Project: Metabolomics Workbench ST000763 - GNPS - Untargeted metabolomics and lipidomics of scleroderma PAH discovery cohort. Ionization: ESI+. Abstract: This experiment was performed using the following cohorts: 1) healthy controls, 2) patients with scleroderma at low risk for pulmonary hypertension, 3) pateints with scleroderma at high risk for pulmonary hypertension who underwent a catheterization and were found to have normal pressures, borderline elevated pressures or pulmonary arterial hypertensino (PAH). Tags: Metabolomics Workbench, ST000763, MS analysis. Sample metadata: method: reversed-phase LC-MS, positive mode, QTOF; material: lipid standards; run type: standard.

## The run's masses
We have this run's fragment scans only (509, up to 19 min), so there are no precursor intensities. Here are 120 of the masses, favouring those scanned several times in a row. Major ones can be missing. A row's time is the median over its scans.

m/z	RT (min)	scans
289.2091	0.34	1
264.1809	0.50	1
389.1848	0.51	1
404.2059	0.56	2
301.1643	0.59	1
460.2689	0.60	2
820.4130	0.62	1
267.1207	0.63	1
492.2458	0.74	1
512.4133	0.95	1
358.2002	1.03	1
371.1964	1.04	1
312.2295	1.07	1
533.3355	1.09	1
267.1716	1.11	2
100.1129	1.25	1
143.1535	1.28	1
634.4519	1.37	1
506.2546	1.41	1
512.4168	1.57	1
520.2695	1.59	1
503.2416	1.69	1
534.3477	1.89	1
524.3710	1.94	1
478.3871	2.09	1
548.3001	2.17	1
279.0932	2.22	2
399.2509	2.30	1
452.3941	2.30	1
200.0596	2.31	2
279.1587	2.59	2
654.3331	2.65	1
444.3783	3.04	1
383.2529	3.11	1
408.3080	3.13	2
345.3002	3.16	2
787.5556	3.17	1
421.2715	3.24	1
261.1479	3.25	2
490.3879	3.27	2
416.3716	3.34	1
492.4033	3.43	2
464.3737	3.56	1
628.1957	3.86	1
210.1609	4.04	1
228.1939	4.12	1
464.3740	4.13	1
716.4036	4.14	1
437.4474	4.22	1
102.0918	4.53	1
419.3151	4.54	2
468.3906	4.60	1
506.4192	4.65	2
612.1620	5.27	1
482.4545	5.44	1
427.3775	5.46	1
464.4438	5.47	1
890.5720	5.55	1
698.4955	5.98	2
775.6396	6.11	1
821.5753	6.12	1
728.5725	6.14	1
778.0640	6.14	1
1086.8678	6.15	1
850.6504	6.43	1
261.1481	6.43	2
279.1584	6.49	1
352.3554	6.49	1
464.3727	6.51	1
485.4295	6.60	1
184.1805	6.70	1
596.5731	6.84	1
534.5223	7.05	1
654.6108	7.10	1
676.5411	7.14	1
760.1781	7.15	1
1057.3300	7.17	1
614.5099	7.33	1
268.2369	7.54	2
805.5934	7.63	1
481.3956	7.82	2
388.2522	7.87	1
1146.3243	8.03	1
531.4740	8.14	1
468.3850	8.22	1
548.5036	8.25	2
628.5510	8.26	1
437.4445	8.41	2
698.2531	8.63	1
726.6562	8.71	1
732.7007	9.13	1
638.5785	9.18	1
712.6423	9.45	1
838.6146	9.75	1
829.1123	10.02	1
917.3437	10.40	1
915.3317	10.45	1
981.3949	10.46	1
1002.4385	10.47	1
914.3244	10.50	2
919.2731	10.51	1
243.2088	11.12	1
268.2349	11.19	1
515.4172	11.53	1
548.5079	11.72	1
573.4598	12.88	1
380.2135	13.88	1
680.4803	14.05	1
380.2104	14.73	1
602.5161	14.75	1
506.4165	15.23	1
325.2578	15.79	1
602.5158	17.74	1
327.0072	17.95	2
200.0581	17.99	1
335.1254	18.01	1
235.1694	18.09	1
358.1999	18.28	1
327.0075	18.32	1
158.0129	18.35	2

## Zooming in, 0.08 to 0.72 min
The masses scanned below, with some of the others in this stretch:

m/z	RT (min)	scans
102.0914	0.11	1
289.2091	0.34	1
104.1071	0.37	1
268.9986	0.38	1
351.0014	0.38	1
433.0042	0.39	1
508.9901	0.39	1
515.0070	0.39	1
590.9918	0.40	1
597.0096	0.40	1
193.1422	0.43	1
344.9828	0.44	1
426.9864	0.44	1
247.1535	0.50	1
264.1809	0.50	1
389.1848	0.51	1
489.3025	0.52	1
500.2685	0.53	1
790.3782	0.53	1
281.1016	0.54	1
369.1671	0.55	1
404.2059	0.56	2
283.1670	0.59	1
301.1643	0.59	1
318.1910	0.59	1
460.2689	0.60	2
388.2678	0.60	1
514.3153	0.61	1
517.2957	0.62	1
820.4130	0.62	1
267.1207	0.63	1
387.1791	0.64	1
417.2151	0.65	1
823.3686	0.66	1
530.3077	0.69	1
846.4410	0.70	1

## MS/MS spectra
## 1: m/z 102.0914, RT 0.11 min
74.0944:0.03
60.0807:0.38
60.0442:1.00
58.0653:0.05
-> Neutral losses: C2H2O to 60.0807, C3H6 to 60.0442. Candidate ion formulas, none certain: C5H12NO+, score 0.65. Assuming C5H12NO+: fragments: 60.0807 C3H10N+, 60.0442 C2H6NO+, 58.0653 C3H8N+.

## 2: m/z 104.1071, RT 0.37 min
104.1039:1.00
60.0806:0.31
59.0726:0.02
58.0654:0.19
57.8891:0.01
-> Neutral losses: C2H6O to 58.0654. Candidate ion formulas, none certain: C5H14NO+, score 0.71. Assuming C5H14NO+: assigned ions: 60.0806 C3H10N+, 58.0654 C3H8N+.

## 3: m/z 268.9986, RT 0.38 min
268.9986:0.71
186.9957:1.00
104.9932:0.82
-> Likely salt cluster ion: C6H9O6Na4+. Confidence 0.97.

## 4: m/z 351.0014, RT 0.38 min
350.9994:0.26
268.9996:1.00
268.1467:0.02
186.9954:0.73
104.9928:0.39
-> Likely salt cluster ion: C8H12O8Na5+. Confidence 0.88.

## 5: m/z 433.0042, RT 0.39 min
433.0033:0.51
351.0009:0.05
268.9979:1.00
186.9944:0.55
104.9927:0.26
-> Likely salt cluster ion: C10H15O10Na6+. Confidence 0.83.

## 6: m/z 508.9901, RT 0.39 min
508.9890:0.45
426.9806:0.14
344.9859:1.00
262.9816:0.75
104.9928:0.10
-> Likely inorganic or metal-containing ion. Confidence 0.80.

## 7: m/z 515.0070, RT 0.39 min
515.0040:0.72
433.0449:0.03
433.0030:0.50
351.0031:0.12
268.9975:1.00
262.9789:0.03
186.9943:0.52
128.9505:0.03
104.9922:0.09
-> Likely salt cluster ion: C12H18O12Na7+. Confidence 0.92.

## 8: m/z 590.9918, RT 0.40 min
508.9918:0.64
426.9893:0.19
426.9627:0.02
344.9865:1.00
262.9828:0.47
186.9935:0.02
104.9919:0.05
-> Likely inorganic or metal-containing ion. Confidence 0.80.

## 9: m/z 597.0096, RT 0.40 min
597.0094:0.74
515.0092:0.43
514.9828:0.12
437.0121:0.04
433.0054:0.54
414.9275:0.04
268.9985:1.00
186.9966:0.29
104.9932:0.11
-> Likely salt cluster ion: C14H21O14Na8+. Confidence 0.87.

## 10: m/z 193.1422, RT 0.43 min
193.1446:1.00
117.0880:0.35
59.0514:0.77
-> Ion formula C9H21O4+; adduct and structure open. This scan alone may not settle the call.

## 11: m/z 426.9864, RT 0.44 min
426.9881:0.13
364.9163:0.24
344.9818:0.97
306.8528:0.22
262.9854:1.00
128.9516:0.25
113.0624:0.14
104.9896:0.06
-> Likely inorganic or metal-containing ion. Confidence 0.80.

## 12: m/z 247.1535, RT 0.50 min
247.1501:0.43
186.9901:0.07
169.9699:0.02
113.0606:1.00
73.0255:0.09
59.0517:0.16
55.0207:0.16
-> C12H23O5+; most likely C12H22O5 as [M+H]+. No structure assigned. This scan alone may not settle the call. Confidence 0.89.
Peak formulas, by exact mass: 113.0606 C6H9O2+

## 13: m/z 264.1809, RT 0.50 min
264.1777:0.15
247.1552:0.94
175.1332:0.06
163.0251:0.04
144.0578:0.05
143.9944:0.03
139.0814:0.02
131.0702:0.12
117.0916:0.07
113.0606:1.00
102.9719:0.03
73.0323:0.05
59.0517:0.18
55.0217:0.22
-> Appears at about the same time as scan 12, and the two masses fit one molecule, C12H22O5, as [M+H]+ there and [M+NH4]+ here. So this ion is probably C12H26NO5+.
Peak formulas, by exact mass: 113.0606 C6H9O2+ | 117.0916 C6H13O2+ | 131.0702 C6H11O3+ | 175.1332 C9H19O3+ (C3H7NO2 lost) | 247.1552 C12H23O5+ (NH3 lost)

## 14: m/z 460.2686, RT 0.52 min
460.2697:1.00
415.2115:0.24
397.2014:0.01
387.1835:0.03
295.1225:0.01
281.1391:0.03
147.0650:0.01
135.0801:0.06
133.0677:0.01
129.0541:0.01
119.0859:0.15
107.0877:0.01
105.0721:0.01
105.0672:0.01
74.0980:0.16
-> Ion formula probably C26H38NO6+. Confidence 0.59.
Peak formulas, by exact mass: 119.0859 C9H11+ | 135.0801 C9H11O+ | 281.1391 C15H21O5+ | 387.1835 C22H27O6+ (C4H11N lost) | 415.2115 C24H31O6+ (C2H7N lost) | 460.2697 C26H38NO6+ precursor

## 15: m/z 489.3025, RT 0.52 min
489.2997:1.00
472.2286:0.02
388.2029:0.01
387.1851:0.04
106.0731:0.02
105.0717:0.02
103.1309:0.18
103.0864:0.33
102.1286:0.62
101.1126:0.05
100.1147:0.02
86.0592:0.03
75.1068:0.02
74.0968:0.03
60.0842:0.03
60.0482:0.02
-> Fragments with one fitting formula: 103.0864 C4H11N2O+, 102.1286 C6H16N+, 86.0592 C4H8NO+.

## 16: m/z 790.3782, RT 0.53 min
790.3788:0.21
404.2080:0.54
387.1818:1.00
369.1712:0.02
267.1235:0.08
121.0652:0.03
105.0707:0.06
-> Ion formula probably C44H56NO12+. Another ion of the same compound would help confirm this. Confidence 0.53.
Peak formulas, by exact mass: 105.0707 C8H9+ | 267.1235 C14H19O5+ | 387.1818 C22H27O6+ | 404.2080 C22H30NO6+ | 790.3788 C44H56NO12+ precursor

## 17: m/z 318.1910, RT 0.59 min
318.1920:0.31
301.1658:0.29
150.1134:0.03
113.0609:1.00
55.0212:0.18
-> Neutral losses: NH3 to 301.1658. Candidate ion formulas, none certain: C15H28NO6+, score 0.86. Assuming C15H28NO6+: peaks explained: 301.1658 C15H25O6+, 113.0609 C6H9O2+.

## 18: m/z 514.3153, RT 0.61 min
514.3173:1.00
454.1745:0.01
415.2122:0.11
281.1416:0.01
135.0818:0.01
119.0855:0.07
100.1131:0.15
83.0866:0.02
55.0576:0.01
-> Fragments with one fitting formula: 135.0818 C9H11O+, 119.0855 C9H11+, 100.1131 C6H14N+, 83.0866 C6H11+. Candidate ion formulas, none certain: C30H44NO6+, score 0.42.

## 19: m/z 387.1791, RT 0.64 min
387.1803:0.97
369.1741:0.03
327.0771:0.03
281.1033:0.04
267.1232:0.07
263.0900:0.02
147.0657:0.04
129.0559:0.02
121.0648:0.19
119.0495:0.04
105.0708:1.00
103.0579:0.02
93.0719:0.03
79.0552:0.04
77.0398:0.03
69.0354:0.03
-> C22H27O6+; most likely C22H26O6 as [M+H]+. No structure assigned. Confidence 0.90.
Peak formulas, by exact mass: 105.0708 C8H9+ | 121.0648 C8H9O+ | 267.1232 C14H19O5+ | 387.1803 C22H27O6+ precursor
Candidates for C22H26O6 [M+H]+, with the chance of each: Cc1ccc(C2OC3COC(c4ccc(C)cc4)OC3C(C(O)CO)O2)cc1: 51% | Cc1ccc(C2OCC(C3OC(c4ccc(C)cc4)OC3C(O)CO)O2)cc1: 5% | Cc1ccc(C2OCC(C(O)C(O)C3COC(c4ccc(C)cc4)O3)O2)cc1: 4% | none of these: 40%

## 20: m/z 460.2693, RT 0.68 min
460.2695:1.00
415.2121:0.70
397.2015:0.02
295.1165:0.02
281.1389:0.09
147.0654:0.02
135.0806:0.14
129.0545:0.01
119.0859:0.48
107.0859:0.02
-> Ion formula probably C26H38NO6+. Confidence 0.59.
Peak formulas, by exact mass: 119.0859 C9H11+ | 135.0806 C9H11O+ | 281.1389 C15H21O5+ | 415.2121 C24H31O6+ (C2H7N lost) | 460.2695 C26H38NO6+ precursor

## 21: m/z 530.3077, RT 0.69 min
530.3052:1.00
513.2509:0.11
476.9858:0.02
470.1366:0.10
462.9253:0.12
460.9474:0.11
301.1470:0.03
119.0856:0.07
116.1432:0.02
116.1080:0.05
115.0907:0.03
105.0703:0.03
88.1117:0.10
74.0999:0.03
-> Fragments with one fitting formula: 119.0856 C9H11+, 116.1432 C7H18N+, 116.1080 C6H14NO+, 105.0703 C8H9+, 88.1117 C5H14N+.

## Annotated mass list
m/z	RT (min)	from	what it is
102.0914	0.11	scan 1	not assigned
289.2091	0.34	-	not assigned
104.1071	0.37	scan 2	not assigned
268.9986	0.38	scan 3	probably a salt cluster ion
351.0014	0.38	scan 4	probably a salt cluster ion
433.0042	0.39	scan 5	probably a salt cluster ion
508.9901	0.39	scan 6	probably an inorganic or metal-containing ion
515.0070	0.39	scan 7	probably a salt cluster ion
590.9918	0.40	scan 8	probably an inorganic or metal-containing ion
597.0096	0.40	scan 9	probably a salt cluster ion
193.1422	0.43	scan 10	probably C9H21O4+
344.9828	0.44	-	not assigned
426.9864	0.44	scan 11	probably an inorganic or metal-containing ion
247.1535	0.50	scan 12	probably C12H22O5 [M+H]+
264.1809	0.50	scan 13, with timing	probably [M+NH4]+ of the molecule that gives 247.1535 (C12H22O5)
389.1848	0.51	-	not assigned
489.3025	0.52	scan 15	not assigned
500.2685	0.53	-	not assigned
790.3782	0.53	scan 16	tentatively C44H56NO12+
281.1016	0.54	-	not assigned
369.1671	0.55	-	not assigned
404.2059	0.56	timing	probably [M+NH4]+ of the molecule that gives 387.1791 (C22H26O6)
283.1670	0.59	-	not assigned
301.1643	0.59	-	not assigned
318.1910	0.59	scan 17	not assigned
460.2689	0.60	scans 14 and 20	tentatively C26H38NO6+
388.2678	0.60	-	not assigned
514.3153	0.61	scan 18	not assigned
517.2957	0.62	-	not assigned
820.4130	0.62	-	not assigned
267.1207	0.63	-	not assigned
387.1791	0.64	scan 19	probably C22H26O6 [M+H]+
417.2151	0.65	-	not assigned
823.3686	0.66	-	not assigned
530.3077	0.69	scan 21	not assigned
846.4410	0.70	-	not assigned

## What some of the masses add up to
- At 0.50 min, 2 masses probably come from one molecule, C12H22O5: 247.1535 [M+H]+ and 264.1809 [M+NH4]+.
- At 0.64 min, 2 masses probably come from one molecule, C22H26O6: 387.1791 [M+H]+ and 404.2059 [M+NH4]+.